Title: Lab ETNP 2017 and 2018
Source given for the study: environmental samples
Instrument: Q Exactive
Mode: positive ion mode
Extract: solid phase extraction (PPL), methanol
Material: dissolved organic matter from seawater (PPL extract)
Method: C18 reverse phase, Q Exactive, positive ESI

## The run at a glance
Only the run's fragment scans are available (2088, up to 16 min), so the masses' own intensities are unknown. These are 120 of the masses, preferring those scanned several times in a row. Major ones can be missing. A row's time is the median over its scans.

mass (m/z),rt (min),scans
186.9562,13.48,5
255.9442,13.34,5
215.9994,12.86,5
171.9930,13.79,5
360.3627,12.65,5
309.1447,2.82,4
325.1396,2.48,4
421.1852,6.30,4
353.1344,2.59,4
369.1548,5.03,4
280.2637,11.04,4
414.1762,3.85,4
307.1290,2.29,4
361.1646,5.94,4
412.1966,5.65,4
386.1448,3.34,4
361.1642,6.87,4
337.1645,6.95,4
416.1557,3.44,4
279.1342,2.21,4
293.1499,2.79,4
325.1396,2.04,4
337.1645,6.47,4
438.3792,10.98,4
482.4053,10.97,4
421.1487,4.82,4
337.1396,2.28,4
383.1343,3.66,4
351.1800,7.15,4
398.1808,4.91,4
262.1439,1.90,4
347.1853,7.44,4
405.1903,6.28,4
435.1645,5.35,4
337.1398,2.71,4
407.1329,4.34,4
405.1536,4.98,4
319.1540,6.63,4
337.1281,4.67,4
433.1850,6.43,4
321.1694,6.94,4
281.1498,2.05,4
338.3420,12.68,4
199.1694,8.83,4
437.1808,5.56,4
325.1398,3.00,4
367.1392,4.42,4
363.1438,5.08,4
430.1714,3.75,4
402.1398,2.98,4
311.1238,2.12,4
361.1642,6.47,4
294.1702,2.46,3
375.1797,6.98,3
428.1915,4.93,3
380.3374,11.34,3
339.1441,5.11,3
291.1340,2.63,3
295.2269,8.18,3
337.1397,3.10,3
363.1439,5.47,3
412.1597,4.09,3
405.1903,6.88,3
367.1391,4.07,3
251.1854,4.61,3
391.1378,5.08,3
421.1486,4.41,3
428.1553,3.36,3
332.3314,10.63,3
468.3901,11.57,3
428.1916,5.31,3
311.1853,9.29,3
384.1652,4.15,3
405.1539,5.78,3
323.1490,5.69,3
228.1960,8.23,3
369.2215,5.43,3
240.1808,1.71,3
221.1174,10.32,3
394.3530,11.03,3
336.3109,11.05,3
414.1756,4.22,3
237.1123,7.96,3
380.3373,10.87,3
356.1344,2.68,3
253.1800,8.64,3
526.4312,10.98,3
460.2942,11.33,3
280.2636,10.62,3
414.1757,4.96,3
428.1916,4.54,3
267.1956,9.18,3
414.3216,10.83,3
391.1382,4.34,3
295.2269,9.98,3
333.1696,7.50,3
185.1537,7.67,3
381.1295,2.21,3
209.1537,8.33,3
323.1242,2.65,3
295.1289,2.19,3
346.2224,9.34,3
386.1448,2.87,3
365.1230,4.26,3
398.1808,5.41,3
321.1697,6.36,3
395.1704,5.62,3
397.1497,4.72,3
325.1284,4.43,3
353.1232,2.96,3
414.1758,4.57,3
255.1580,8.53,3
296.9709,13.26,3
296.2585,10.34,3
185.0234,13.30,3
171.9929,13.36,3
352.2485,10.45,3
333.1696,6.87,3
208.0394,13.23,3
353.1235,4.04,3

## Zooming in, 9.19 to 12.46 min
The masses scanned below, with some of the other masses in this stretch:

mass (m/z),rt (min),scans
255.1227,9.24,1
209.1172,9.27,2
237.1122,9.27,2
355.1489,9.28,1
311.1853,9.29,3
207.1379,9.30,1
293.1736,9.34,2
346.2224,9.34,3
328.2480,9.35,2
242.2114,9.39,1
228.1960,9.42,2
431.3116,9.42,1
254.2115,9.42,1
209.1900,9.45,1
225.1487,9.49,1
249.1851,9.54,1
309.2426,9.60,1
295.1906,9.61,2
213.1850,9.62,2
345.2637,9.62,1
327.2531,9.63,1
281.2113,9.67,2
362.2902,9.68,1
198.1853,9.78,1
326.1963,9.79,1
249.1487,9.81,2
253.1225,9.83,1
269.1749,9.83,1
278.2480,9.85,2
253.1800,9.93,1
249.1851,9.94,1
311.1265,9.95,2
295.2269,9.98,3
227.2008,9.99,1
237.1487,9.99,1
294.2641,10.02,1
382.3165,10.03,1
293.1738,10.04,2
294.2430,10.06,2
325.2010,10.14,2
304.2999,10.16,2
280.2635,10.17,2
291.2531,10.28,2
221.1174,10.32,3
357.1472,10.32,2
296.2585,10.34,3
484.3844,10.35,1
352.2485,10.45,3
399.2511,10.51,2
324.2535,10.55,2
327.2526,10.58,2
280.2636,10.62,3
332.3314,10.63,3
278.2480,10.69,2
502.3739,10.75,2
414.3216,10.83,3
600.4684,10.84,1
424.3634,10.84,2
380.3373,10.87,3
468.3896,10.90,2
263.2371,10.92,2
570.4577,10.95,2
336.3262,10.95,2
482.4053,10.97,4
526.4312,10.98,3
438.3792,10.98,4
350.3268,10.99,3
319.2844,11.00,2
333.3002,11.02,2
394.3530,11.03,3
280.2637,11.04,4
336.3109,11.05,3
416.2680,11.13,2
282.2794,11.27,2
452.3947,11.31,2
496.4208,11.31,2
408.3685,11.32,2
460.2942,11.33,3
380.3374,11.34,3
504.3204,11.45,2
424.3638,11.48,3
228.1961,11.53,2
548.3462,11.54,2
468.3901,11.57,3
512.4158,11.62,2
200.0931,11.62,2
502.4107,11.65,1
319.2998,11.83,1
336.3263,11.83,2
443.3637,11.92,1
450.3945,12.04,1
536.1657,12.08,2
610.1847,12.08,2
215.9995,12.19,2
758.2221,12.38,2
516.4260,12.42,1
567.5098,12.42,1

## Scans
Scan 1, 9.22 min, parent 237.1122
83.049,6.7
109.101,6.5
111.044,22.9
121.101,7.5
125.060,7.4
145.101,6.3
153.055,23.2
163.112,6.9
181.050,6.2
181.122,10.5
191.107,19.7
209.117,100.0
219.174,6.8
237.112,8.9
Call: The ion is C13H17O4+.
Peaks: 237.112 C13H17O4+ precursor | 209.117 C12H17O3+ loss of CO | 191.107 C12H15O2+ loss of CH2O2 | 181.122 C11H17O2+ loss of C2O2 | 181.050 C9H9O4+ loss of C4H8 | 163.112 C11H15O+ loss of C2H2O3 | 153.055 C8H9O3+ loss of C5H8O | 145.101 C11H13+ loss of C2H4O4 | 125.060 C7H9O2+ loss of C6H8O2 | 121.101 C9H13+ loss of C4H4O4 | 111.044 C6H7O2+ loss of C7H10O2 | 109.101 C8H13+ loss of C5H4O4 | 83.049 C5H7O+ loss of C8H10O3

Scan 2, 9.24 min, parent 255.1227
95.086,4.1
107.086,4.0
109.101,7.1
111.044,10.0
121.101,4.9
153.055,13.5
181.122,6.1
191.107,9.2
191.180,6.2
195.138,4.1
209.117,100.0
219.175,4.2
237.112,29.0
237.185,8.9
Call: The ion is C13H19O5+.
Peaks: 237.112 C13H17O4+ loss of H2O | 209.117 C12H17O3+ loss of CH2O2 | 191.107 C12H15O2+ loss of CH2O2 + H2O | 181.122 C11H17O2+ loss of C2H2O3 | 153.055 C8H9O3+ loss of C5H10O2 | 121.101 C9H13+ loss of C4H6O5 | 111.044 C6H7O2+ loss of C7H12O3 | 109.101 C8H13+ loss of C5H6O5 | 95.086 C7H11+ loss of C6H8O5

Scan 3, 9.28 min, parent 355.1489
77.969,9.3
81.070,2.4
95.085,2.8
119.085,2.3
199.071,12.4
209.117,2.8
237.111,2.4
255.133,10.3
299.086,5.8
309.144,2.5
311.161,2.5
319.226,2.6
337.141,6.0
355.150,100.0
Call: Neutral losses: CH2O2 to 309.144, C4H8 to 299.086. By mass alone: 95.085 C7H11+, 81.070 C6H9+. No confident formula. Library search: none.

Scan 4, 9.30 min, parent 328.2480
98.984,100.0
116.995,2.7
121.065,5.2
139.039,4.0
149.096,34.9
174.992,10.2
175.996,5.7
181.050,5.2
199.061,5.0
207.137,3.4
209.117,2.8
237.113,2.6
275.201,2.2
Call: Best ion formula, uncertain: C18H34NO4+. Another ion of the same compound would help confirm this. Much of the strong signal is not assigned to this ion.

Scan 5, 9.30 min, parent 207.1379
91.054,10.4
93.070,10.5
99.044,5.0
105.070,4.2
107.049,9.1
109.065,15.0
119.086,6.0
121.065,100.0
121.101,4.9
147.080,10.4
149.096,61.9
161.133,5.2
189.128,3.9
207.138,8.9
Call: The ion is C13H19O2+.
Peaks: 207.138 C13H19O2+ precursor | 161.133 C12H17+ loss of CH2O2 | 149.096 C10H13O+ loss of C3H6O | 147.080 C10H11O+ loss of C3H8O | 121.101 C9H13+ loss of C4H6O2 | 121.065 C8H9O+ loss of C5H10O | 119.086 C9H11+ loss of C4H8O2 | 109.065 C7H9O+ loss of C6H10O | 107.049 C7H7O+ loss of C6H12O | 105.070 C8H9+ loss of C5H10O2 | 99.044 C5H7O2+ loss of C8H12 | 93.070 C7H9+ loss of C6H10O2 | 91.054 C7H7+ loss of C6H12O2

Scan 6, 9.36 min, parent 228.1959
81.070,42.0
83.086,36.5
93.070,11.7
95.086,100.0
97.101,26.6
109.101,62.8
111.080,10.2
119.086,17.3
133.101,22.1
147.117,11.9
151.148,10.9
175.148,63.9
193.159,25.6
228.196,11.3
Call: The ion is C13H26NO2+. Likely class: Fatty Acyls.
Peaks: 228.196 C13H26NO2+ precursor | 193.159 C13H21O+ loss of H2O + NH3 | 175.148 C13H19+ loss of 2 H2O + NH3 | 151.148 C11H19+ loss of C2H7NO2 | 147.117 C11H15+ | 133.101 C10H13+ | 119.086 C9H11+ | 111.080 C7H11O+ loss of C6H15NO | 109.101 C8H13+ loss of C5H13NO2 | 97.101 C7H13+ loss of C6H13NO2 | 95.086 C7H11+ loss of C6H15NO2 | 93.070 C7H9+ | 83.086 C6H11+ loss of C7H15NO2 | 81.070 C6H9+ loss of C7H17NO2

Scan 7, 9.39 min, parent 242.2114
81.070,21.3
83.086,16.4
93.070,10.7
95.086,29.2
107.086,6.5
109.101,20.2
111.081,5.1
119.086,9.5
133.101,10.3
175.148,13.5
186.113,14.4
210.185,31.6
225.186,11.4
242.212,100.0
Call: The ion is C14H28NO2+.
Peaks: 242.212 C14H28NO2+ precursor | 225.186 C14H25O2+ loss of NH3 | 210.185 C13H24NO+ loss of CH4O | 175.148 C13H19+ | 133.101 C10H13+ | 119.086 C9H11+ | 111.081 C7H11O+ loss of C7H17NO | 109.101 C8H13+ loss of C6H15NO2 | 107.086 C8H11+ | 95.086 C7H11+ loss of C7H17NO2 | 93.070 C7H9+ | 83.086 C6H11+ loss of C8H17NO2 | 81.070 C6H9+ loss of C8H19NO2

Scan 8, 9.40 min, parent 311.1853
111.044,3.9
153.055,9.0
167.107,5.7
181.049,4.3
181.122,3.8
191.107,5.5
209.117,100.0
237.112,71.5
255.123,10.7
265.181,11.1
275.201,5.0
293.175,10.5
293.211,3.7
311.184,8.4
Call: Best ion formula, uncertain: C17H27O5+.
Peaks: 311.184 C17H27O5+ precursor | 293.175 C17H25O4+ loss of H2O | 265.181 C16H25O3+ loss of CH2O2 | 255.123 C13H19O5+ loss of C4H8 | 237.112 C13H17O4+ loss of C4H10O | 209.117 C12H17O3+ loss of C5H10O2 | 191.107 C12H15O2+ loss of C5H12O3 | 181.049 C9H9O4+ loss of C8H18O | 167.107 C10H15O2+ loss of C7H12O3 | 153.055 C8H9O3+ loss of C9H18O2

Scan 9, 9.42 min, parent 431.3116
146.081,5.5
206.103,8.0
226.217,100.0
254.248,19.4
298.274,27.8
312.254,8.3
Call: C22H43N2O6+; most likely C22H42N2O6 as [M+H]+. No structure assigned. Likely class: Carboxylic acids and derivatives.
Peaks: 312.254 C18H34NO3+ loss of C4H9NO3 | 298.274 C18H36NO2+ loss of C4H7NO4 | 254.248 C16H32NO+ loss of C6H11NO5 | 226.217 C14H28NO+ | 206.103 C8H16NO5+ | 146.081 C6H12NO3+
Ranked candidates for C22H42N2O6 [M+H]+: CCCCCCCCCCCC(=O)NCCN(CCOCCC(=O)O)CCC(=O)O, p=0.46 | not listed, p=0.54

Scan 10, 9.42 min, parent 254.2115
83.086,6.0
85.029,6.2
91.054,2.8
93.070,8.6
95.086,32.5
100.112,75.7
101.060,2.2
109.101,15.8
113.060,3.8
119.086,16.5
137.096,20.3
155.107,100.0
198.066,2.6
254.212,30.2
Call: The ion is C15H28NO2+.
Peaks: 254.212 C15H28NO2+ precursor | 155.107 C9H15O2+ loss of C6H13N | 137.096 C9H13O+ loss of C6H15NO | 119.086 C9H11+ | 109.101 C8H13+ loss of C7H15NO2 | 100.112 C6H14N+ loss of C9H14O2 | 95.086 C7H11+ loss of C8H17NO2 | 93.070 C7H9+ loss of C8H19NO2 | 85.029 C4H5O2+ loss of C11H23N | 83.086 C6H11+ loss of C9H17NO2

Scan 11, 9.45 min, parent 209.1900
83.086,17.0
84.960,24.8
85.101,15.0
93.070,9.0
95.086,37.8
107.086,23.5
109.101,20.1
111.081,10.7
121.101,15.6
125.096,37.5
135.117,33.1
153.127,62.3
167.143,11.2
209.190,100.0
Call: The ion is C14H25O+.
Peaks: 209.190 C14H25O+ precursor | 167.143 C11H19O+ loss of C3H6 | 153.127 C10H17O+ loss of C4H8 | 135.117 C10H15+ loss of C4H10O | 125.096 C8H13O+ loss of C6H12 | 121.101 C9H13+ loss of C5H12O | 111.081 C7H11O+ loss of C7H14 | 109.101 C8H13+ loss of C6H12O | 107.086 C8H11+ loss of C6H14O | 95.086 C7H11+ loss of C7H14O | 93.070 C7H9+ loss of C7H16O | 85.101 C6H13+ loss of C8H12O | 83.086 C6H11+ loss of C8H14O

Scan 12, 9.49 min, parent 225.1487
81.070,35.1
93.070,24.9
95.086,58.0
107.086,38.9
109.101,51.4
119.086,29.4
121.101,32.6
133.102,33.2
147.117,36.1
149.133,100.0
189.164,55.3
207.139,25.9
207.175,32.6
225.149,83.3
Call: The ion is C13H21O3+.
Peaks: 225.149 C13H21O3+ precursor | 207.139 C13H19O2+ loss of H2O | 149.133 C11H17+ loss of C2H4O3 | 147.117 C11H15+ loss of C2H6O3 | 133.102 C10H13+ loss of C3H8O3 | 121.101 C9H13+ loss of C4H8O3 | 119.086 C9H11+ loss of C4H10O3 | 109.101 C8H13+ loss of C5H8O3 | 107.086 C8H11+ loss of C5H10O3 | 95.086 C7H11+ loss of C6H10O3 | 93.070 C7H9+ loss of C6H12O3 | 81.070 C6H9+ loss of C7H12O3

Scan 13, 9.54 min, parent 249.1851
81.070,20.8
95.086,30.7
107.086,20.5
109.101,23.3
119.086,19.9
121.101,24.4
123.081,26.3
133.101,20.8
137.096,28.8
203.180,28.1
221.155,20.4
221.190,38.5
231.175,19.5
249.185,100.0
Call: The ion is C16H25O2+.
Peaks: 249.185 C16H25O2+ precursor | 231.175 C16H23O+ loss of H2O | 221.190 C15H25O+ loss of CO | 203.180 C15H23+ loss of CH2O2 | 137.096 C9H13O+ loss of C7H12O | 133.101 C10H13+ loss of C6H12O2 | 123.081 C8H11O+ loss of C8H14O | 121.101 C9H13+ loss of C7H12O2 | 119.086 C9H11+ loss of C7H14O2 | 109.101 C8H13+ loss of C8H12O2 | 107.086 C8H11+ loss of C8H14O2 | 95.086 C7H11+ loss of C9H14O2 | 81.070 C6H9+ loss of C10H16O2

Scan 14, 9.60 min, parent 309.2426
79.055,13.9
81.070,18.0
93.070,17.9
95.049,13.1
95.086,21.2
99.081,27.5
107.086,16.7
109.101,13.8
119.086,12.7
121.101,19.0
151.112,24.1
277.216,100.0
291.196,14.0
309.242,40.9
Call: The ion is C19H33O3+. Likely class: Fatty Acyls.
Peaks: 309.242 C19H33O3+ precursor | 277.216 C18H29O2+ loss of CH4O | 151.112 C10H15O+ loss of C9H18O2 | 121.101 C9H13+ loss of C10H20O3 | 119.086 C9H11+ loss of C10H22O3 | 109.101 C8H13+ | 107.086 C8H11+ | 99.081 C6H11O+ | 95.086 C7H11+ | 95.049 C6H7O+ | 93.070 C7H9+ | 81.070 C6H9+ | 79.055 C6H7+

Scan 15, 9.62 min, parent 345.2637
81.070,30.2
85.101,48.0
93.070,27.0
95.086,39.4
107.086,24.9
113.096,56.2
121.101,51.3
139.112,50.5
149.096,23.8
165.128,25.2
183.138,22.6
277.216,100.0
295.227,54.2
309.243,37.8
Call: A weak lead: FA 18:1;O3 methyl ester, C19H36O5, [M+H]+.
Peaks: 309.243 C19H33O3+ loss of 2 H2O | 295.227 C18H31O3+ | 277.216 C18H29O2+ | 183.138 C11H19O2+ loss of C8H18O3 | 165.128 C11H17O+ | 149.096 C10H13O+ | 139.112 C9H15O+ | 121.101 C9H13+ | 113.096 C7H13O+ | 107.086 C8H11+ | 95.086 C7H11+ | 93.070 C7H9+ | 85.101 C6H13+ | 81.070 C6H9+

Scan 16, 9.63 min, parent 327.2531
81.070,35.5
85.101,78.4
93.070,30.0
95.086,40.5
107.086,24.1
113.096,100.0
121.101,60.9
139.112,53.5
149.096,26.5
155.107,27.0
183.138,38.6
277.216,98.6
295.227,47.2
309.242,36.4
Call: Comes out with scan 15, and the two masses fit one molecule, C19H36O5, as [M+H]+ there and [M+H-H2O]+ here. That would make the ion C19H35O4+.
Peaks: 309.242 C19H33O3+ loss of H2O | 295.227 C18H31O3+ loss of CH4O | 277.216 C18H29O2+ | 183.138 C11H19O2+ loss of C8H16O2 | 155.107 C9H15O2+ loss of C10H20O2 | 149.096 C10H13O+ | 139.112 C9H15O+ loss of C10H20O3 | 121.101 C9H13+ | 113.096 C7H13O+ | 107.086 C8H11+ | 95.086 C7H11+ | 93.070 C7H9+ | 85.101 C6H13+ | 81.070 C6H9+

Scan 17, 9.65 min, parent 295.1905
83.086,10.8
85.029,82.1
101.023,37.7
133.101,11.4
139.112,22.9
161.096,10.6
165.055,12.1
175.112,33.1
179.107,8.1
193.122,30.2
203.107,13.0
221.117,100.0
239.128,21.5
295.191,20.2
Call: C17H27O4+; most likely C17H26O4 as [M+H]+. No structure assigned.
Peaks: 295.191 C17H27O4+ precursor | 239.128 C13H19O4+ loss of C4H8 | 221.117 C13H17O3+ loss of C4H10O | 193.122 C12H17O2+ loss of C5H10O2 | 179.107 C11H15O2+ loss of C6H12O2 | 175.112 C12H15O+ loss of C5H12O3 | 165.055 C9H9O3+ loss of C8H18O | 161.096 C11H13O+ loss of C6H14O3 | 139.112 C9H15O+ loss of C8H12O3 | 133.101 C10H13+ loss of C7H14O4 | 101.023 C4H5O3+ loss of C13H22O | 85.029 C4H5O2+ | 83.086 C6H11+

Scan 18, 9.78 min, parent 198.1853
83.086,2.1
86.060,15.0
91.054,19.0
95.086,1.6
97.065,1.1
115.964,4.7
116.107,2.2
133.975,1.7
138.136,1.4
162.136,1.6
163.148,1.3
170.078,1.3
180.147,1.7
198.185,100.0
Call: The ion is C12H24NO+. May be an in-source fragment.
Peaks: 198.185 C12H24NO+ precursor | 163.148 C12H19+ loss of H2O + NH3 | 116.107 C6H14NO+ loss of C6H10 | 97.065 C6H9O+ loss of C6H15N | 95.086 C7H11+ loss of C5H13NO | 91.054 C7H7+ | 86.060 C4H8NO+ loss of C8H16 | 83.086 C6H11+ loss of C6H13NO

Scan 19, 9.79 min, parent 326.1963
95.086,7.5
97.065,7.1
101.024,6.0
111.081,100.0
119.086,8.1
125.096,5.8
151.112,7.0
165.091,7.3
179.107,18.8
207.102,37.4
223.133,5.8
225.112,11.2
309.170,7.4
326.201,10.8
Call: C17H28NO5+; most likely C17H24O5 as [M+NH4]+. No structure assigned.
Peaks: 309.170 C17H25O5+ loss of NH3 | 225.112 C12H17O4+ loss of C5H11NO | 223.133 C13H19O3+ loss of C4H9NO2 | 207.102 C12H15O3+ loss of C5H13NO2 | 179.107 C11H15O2+ loss of C6H13NO3 | 165.091 C10H13O2+ loss of C7H15NO3 | 151.112 C10H15O+ loss of C7H13NO4 | 125.096 C8H13O+ | 119.086 C9H11+ | 111.081 C7H11O+ | 101.024 C4H5O3+ | 97.065 C6H9O+ | 95.086 C7H11+

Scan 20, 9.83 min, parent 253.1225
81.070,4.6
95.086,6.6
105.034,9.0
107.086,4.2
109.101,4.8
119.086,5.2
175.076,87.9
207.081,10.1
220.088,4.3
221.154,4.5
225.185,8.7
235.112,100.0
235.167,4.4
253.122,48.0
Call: C17H17O2+; most likely C17H16O2 as [M+H]+. No structure assigned.
Peaks: 253.122 C17H17O2+ precursor | 235.112 C17H15O+ loss of H2O | 207.081 C15H11O+ loss of C2H6O | 175.076 C11H11O2+ loss of C6H6 | 119.086 C9H11+ loss of C8H6O2 | 107.086 C8H11+ loss of C9H6O2 | 105.034 C7H5O+ loss of C10H12O | 95.086 C7H11+ loss of C10H6O2 | 81.070 C6H9+ loss of C11H8O2

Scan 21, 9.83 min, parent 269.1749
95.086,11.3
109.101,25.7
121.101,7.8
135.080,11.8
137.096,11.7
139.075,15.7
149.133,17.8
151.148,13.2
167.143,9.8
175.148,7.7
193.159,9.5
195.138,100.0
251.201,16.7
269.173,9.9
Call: C15H25O4+; most likely C15H24O4 as [M+H]+. No structure assigned.
Peaks: 269.173 C15H25O4+ precursor | 195.138 C12H19O2+ loss of C3H6O2 | 193.159 C13H21O+ loss of C2H4O3 | 175.148 C13H19+ loss of C2H6O4 | 167.143 C11H19O+ loss of C4H6O3 | 151.148 C11H19+ loss of C4H6O4 | 149.133 C11H17+ loss of C4H8O4 | 139.075 C8H11O2+ loss of C7H14O2 | 137.096 C9H13O+ loss of C6H12O3 | 135.080 C9H11O+ loss of C6H14O3 | 121.101 C9H13+ loss of C6H12O4 | 109.101 C8H13+ loss of C7H12O4 | 95.086 C7H11+ loss of C8H14O4

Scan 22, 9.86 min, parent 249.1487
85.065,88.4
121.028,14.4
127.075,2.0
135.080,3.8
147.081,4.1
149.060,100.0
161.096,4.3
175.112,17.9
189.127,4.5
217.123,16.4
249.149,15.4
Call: The ion is C15H21O3+.
Peaks: 249.149 C15H21O3+ precursor | 217.123 C14H17O2+ loss of CH4O | 189.127 C13H17O+ loss of C2H4O2 | 175.112 C12H15O+ loss of C3H6O2 | 161.096 C11H13O+ loss of C4H8O2 | 149.060 C9H9O2+ loss of C6H12O | 147.081 C10H11O+ loss of C5H10O2 | 121.028 C7H5O2+ loss of C8H16O | 85.065 C5H9O+ loss of C10H12O2

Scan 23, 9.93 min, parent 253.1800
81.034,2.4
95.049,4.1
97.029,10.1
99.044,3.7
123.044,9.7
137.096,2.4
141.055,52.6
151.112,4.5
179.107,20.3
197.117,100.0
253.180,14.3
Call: C15H25O3+; most likely C15H24O3 as [M+H]+. No structure assigned.
Peaks: 253.180 C15H25O3+ precursor | 197.117 C11H17O3+ loss of C4H8 | 179.107 C11H15O2+ loss of C4H10O | 151.112 C10H15O+ loss of C5H10O2 | 141.055 C7H9O3+ loss of C8H16 | 123.044 C7H7O2+ loss of C8H18O | 97.029 C5H5O2+ loss of C10H20O | 95.049 C6H7O+ loss of C9H18O2
Ranked candidates for C15H24O3 [M+H]+: 5,7-ditert-butyl-8-oxabicyclo[3.2.1]octane-3,6-dione, CC(C)(C)C1C(=O)C2(C(C)(C)C)CC(=O)CC1O2, p=0.09 | CC(C)(C)CC(=O)C=CC=CC(=O)OC(C)(C)C (in silico), p=0.04 | not listed, p=0.87

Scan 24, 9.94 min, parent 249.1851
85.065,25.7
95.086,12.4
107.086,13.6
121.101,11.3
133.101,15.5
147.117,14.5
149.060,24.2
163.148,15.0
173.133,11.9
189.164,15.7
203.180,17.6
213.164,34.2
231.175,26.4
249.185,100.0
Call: The ion is C16H25O2+.
Peaks: 249.185 C16H25O2+ precursor | 231.175 C16H23O+ loss of H2O | 213.164 C16H21+ loss of 2 H2O | 203.180 C15H23+ loss of CH2O2 | 189.164 C14H21+ loss of C2H4O2 | 173.133 C13H17+ loss of C3H8O2 | 163.148 C12H19+ loss of C4H6O2 | 149.060 C9H9O2+ loss of C7H16 | 147.117 C11H15+ loss of C5H10O2 | 133.101 C10H13+ loss of C6H12O2 | 121.101 C9H13+ loss of C7H12O2 | 107.086 C8H11+ loss of C8H14O2 | 95.086 C7H11+ loss of C9H14O2 | 85.065 C5H9O+ loss of C11H16O

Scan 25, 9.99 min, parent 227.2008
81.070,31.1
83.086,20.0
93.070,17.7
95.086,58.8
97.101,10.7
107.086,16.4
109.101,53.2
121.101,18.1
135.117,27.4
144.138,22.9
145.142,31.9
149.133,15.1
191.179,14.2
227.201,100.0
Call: C14H27O2+; most likely C14H26O2 as [M+H]+. No structure assigned.
Peaks: 227.201 C14H27O2+ precursor | 191.179 C14H23+ loss of 2 H2O | 149.133 C11H17+ | 121.101 C9H13+ | 109.101 C8H13+ loss of C6H14O2 | 107.086 C8H11+ | 97.101 C7H13+ loss of C7H14O2 | 95.086 C7H11+ loss of C7H16O2 | 93.070 C7H9+ | 83.086 C6H11+ loss of C8H16O2 | 81.070 C6H9+ loss of C8H18O2
Ranked candidates for C14H26O2 [M+H]+: 14-hydroxytetradec-9-en-2-one, CC(=O)CCCCCCC=CCCCCO, p=0.26 | not listed, p=0.74

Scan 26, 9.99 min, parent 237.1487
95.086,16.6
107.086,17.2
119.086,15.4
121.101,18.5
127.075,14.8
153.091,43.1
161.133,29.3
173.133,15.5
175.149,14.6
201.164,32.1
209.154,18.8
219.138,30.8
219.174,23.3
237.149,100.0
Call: The ion is C14H21O3+.
Peaks: 237.149 C14H21O3+ precursor | 219.138 C14H19O2+ loss of H2O | 209.154 C13H21O2+ loss of CO | 175.149 C13H19+ loss of CH2O3 | 173.133 C13H17+ loss of CH2O2 + H2O | 161.133 C12H17+ loss of C2H4O3 | 153.091 C9H13O2+ loss of C5H8O | 127.075 C7H11O2+ loss of C7H10O | 121.101 C9H13+ loss of C5H8O3 | 119.086 C9H11+ loss of C5H10O3 | 107.086 C8H11+ loss of C6H10O3 | 95.086 C7H11+ loss of C7H10O3

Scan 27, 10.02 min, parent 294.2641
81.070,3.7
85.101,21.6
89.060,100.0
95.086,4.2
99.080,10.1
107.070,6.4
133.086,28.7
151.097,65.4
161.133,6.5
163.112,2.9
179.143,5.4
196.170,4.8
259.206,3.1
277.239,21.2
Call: C15H36NO4+; most likely C15H32O4 as [M+NH4]+. No structure assigned.
Peaks: 196.170 C12H22NO+ | 161.133 C12H17+ | 151.097 C6H15O4+ loss of C9H21N | 107.070 C4H11O3+ loss of C11H25NO | 99.080 C6H11O+ | 95.086 C7H11+ | 85.101 C6H13+
Ranked candidates for C15H32O4 [M+NH4]+: 2-[2-(2-nonoxyethoxy)ethoxy]ethanol, CCCCCCCCCOCCOCCOCCO, p=0.45 | 2-[2-[2-(7-methyloctoxy)ethoxy]ethoxy]ethanol, CC(C)CCCCCCOCCOCCOCCO, p=0.04 | not listed, p=0.51

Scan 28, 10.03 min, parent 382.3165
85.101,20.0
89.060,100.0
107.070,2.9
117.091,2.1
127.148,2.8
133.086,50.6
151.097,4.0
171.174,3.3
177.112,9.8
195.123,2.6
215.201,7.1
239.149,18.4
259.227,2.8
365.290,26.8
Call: C19H44NO6+; most likely C19H40O6 as [M+NH4]+. No structure assigned. Likely class: Organooxygen compounds.
Peaks: 365.290 C19H41O6+ loss of NH3 | 239.149 C10H23O6+ loss of C9H21N | 177.112 C8H17O4+ | 133.086 C6H13O3+ | 89.060 C4H9O2+ | 85.101 C6H13+

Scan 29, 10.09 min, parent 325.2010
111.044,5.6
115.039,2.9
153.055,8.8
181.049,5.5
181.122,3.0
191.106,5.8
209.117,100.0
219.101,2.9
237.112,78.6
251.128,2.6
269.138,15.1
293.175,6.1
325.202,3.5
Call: C18H29O5+; most likely C18H28O5 as [M+H]+. No structure assigned.
Peaks: 325.202 C18H29O5+ precursor | 293.175 C17H25O4+ loss of CH4O | 269.138 C14H21O5+ loss of C4H8 | 237.112 C13H17O4+ loss of C5H12O | 209.117 C12H17O3+ loss of C6H12O2 | 191.106 C12H15O2+ loss of C6H14O3 | 181.049 C9H9O4+ loss of C9H20O | 153.055 C8H9O3+ loss of C10H20O2 | 111.044 C6H7O2+

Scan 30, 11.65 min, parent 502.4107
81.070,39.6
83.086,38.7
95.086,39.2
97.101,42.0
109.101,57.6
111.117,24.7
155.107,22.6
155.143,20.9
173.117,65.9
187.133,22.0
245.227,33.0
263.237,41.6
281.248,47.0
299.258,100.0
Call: The ion is C28H56NO6+.
Peaks: 299.258 C18H35O3+ | 281.248 C18H33O2+ | 263.237 C18H31O+ | 245.227 C18H29+ | 187.133 C10H19O3+ | 173.117 C9H17O3+ | 155.143 C10H19O+ | 155.107 C9H15O2+ | 111.117 C8H15+ | 109.101 C8H13+ | 97.101 C7H13+ | 95.086 C7H11+ | 83.086 C6H11+ | 81.070 C6H9+

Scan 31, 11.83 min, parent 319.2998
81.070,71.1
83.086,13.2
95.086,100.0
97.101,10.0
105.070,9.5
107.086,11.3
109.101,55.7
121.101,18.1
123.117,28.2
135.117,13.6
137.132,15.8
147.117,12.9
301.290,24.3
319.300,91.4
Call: The ion is C22H39O+. Likely class: Fatty Acyls.
Peaks: 319.300 C22H39O+ precursor | 301.290 C22H37+ loss of H2O | 147.117 C11H15+ loss of C11H24O | 137.132 C10H17+ loss of C12H22O | 135.117 C10H15+ loss of C12H24O | 123.117 C9H15+ loss of C13H24O | 121.101 C9H13+ loss of C13H26O | 109.101 C8H13+ | 107.086 C8H11+ | 105.070 C8H9+ | 97.101 C7H13+ | 95.086 C7H11+ | 83.086 C6H11+ | 81.070 C6H9+

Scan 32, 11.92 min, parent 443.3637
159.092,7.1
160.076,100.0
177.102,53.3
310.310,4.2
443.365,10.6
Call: C28H47N2O2+; most likely C28H46N2O2 as [M+H]+. No structure assigned.
Peaks: 443.365 C28H47N2O2+ precursor | 310.310 C20H40NO+ loss of C8H7NO | 177.102 C10H13N2O+ | 160.076 C10H10NO+ | 159.092 C10H11N2+

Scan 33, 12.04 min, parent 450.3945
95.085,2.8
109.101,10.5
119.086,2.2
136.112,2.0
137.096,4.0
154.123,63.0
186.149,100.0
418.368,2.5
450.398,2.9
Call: The ion is C28H52NO3+. Likely class: Fatty Acyls.
Peaks: 450.398 C28H52NO3+ precursor | 186.149 C10H20NO2+ | 154.123 C9H16NO+ | 137.096 C9H13O+ | 109.101 C8H13+

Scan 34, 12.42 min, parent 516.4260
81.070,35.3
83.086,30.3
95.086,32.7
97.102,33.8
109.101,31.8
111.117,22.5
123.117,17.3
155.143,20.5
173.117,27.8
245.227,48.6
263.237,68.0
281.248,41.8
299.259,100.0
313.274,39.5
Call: C29H58NO6+; most likely C29H54O6 as [M+NH4]+. No structure assigned.
Peaks: 313.274 C19H37O3+ | 299.259 C18H35O3+ | 281.248 C18H33O2+ | 263.237 C18H31O+ | 245.227 C18H29+ | 173.117 C9H17O3+ | 155.143 C10H19O+ | 123.117 C9H15+ | 111.117 C8H15+ | 109.101 C8H13+ | 97.102 C7H13+ | 95.086 C7H11+ | 83.086 C6H11+ | 81.070 C6H9+

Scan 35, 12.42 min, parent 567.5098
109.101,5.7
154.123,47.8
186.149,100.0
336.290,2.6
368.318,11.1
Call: The ion is C34H67N2O4+.
Peaks: 186.149 C10H20NO2+ | 154.123 C9H16NO+ | 109.101 C8H13+

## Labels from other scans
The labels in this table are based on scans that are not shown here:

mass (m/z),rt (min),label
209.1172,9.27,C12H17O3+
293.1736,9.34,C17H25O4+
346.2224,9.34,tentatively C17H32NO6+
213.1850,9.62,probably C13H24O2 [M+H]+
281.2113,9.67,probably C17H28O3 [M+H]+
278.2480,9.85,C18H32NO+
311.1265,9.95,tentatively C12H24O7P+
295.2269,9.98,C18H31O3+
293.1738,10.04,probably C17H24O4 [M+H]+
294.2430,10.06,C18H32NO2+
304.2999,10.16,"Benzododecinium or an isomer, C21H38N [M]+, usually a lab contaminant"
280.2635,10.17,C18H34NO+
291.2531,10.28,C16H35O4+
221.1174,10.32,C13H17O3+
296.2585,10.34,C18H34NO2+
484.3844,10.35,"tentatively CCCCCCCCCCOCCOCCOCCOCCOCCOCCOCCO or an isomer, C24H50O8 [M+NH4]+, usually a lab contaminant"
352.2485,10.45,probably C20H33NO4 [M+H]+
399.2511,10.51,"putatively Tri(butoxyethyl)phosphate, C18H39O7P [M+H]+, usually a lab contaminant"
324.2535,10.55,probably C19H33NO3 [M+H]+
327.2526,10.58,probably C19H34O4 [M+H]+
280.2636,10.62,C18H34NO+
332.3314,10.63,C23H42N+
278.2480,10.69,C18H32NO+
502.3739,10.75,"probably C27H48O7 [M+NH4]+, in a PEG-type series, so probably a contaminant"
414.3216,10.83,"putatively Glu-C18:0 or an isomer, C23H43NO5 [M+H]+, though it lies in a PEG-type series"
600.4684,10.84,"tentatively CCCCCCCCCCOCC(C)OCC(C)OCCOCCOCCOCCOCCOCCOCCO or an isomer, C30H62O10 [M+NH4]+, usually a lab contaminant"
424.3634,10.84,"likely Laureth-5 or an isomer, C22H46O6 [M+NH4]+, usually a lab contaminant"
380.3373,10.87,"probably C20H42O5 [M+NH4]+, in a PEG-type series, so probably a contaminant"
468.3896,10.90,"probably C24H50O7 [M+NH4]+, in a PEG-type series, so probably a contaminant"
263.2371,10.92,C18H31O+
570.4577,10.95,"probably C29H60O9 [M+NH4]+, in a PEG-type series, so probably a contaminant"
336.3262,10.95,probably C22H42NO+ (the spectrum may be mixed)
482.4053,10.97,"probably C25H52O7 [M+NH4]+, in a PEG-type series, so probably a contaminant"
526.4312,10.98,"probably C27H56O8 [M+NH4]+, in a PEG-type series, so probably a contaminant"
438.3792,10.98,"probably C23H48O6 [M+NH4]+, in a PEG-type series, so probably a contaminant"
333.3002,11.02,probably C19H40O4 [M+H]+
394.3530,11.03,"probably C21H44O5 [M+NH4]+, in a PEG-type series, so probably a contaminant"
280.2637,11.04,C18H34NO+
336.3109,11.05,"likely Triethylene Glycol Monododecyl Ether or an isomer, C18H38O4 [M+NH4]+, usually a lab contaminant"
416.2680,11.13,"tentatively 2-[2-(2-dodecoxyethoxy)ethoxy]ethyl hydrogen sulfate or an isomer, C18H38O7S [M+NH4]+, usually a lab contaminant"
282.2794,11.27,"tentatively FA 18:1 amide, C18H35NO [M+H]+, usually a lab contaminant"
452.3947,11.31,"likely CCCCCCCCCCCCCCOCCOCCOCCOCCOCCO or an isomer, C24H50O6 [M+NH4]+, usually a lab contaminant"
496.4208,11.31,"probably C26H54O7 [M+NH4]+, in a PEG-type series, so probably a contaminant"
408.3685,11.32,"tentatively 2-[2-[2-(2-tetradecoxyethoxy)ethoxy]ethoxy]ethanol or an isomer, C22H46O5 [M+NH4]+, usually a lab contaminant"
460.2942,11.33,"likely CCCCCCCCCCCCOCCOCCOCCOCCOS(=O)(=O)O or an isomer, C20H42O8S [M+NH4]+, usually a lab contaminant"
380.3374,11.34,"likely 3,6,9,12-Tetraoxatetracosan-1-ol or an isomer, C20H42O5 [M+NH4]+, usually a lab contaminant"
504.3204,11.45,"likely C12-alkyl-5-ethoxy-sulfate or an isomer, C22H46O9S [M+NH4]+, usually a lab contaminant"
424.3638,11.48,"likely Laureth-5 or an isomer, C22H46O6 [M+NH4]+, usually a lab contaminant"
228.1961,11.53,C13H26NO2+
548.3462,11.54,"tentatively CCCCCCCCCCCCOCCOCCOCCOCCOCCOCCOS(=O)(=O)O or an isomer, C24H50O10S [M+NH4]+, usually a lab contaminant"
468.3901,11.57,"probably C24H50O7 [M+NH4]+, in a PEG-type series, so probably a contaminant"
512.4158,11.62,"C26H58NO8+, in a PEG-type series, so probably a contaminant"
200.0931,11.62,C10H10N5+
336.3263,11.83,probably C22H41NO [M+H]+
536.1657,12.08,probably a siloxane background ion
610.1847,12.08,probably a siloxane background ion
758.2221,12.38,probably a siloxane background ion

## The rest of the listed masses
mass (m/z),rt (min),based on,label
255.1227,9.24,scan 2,C13H19O5+
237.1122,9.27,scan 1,C13H17O4+
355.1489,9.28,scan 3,unassigned
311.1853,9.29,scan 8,tentatively C17H27O5+
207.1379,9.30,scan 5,C13H19O2+
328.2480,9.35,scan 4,tentatively C18H34NO4+ (the spectrum may be mixed)
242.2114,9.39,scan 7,C14H28NO2+
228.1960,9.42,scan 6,C13H26NO2+
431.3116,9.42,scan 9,probably C22H42N2O6 [M+H]+
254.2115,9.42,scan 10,C15H28NO2+
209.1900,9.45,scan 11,C14H25O+
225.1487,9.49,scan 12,C13H21O3+
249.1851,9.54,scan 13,C16H25O2+
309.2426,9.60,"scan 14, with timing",probably [M+H-2H2O]+ of the molecule that gives 345.2637 (tentatively FA 18:1;O3 methyl ester)
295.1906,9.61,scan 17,probably C17H26O4 [M+H]+
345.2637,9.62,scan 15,"tentatively FA 18:1;O3 methyl ester, C19H36O5 [M+H]+"
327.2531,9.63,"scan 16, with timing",probably [M+H-H2O]+ of the molecule that gives 345.2637 (tentatively FA 18:1;O3 methyl ester)
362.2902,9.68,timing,probably [M+NH4]+ of the molecule that gives 345.2637 (tentatively FA 18:1;O3 methyl ester)
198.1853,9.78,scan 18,C12H24NO+
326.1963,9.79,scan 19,probably C17H24O5 [M+NH4]+
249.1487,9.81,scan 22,C15H21O3+
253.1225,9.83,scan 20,probably C17H16O2 [M+H]+
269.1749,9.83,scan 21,probably C15H24O4 [M+H]+
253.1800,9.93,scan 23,probably C15H24O3 [M+H]+
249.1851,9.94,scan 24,C16H25O2+
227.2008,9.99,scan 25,probably C14H26O2 [M+H]+
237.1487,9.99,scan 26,C14H21O3+
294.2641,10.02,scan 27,"probably C15H32O4 [M+NH4]+, in a PEG-type series, so probably a contaminant"
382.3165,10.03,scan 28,"probably C19H40O6 [M+NH4]+, in a PEG-type series, so probably a contaminant"
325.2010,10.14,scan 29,probably C18H28O5 [M+H]+
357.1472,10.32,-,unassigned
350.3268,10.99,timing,probably [M+NH4]+ of the molecule that gives 333.3002 (C19H40O4)
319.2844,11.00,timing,"probably [M+H]+ of the molecule that gives 336.3109 (likely Triethylene Glycol Monododecyl Ether or an isomer), usually a lab contaminant"
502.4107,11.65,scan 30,C28H56NO6+
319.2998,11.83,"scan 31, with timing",probably [M+H-NH3]+ of the molecule that gives 336.3263 (C22H41NO)
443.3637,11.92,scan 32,probably C28H46N2O2 [M+H]+
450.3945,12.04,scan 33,C28H52NO3+
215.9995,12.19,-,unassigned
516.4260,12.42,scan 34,probably C29H54O6 [M+NH4]+
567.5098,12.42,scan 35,C34H67N2O4+

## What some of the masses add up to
- At 9.62 min, 4 masses probably come from one molecule, tentatively FA 18:1;O3 methyl ester (C19H36O5): 345.2637 [M+H]+, 362.2902 [M+NH4]+, 327.2531 [M+H-H2O]+ and 309.2426 [M+H-2H2O]+.
- At 11.02 min, 2 masses probably come from one molecule, C19H40O4: 333.3002 [M+H]+ and 350.3268 [M+NH4]+.
- At 11.05 min, 2 masses probably come from one molecule, likely Triethylene Glycol Monododecyl Ether or an isomer (C18H38O4), usually a lab contaminant: 336.3109 [M+NH4]+ and 319.2844 [M+H]+.
- At 11.83 min, 2 masses probably come from one molecule, C22H41NO: 336.3263 [M+H]+ and 319.2998 [M+H-NH3]+.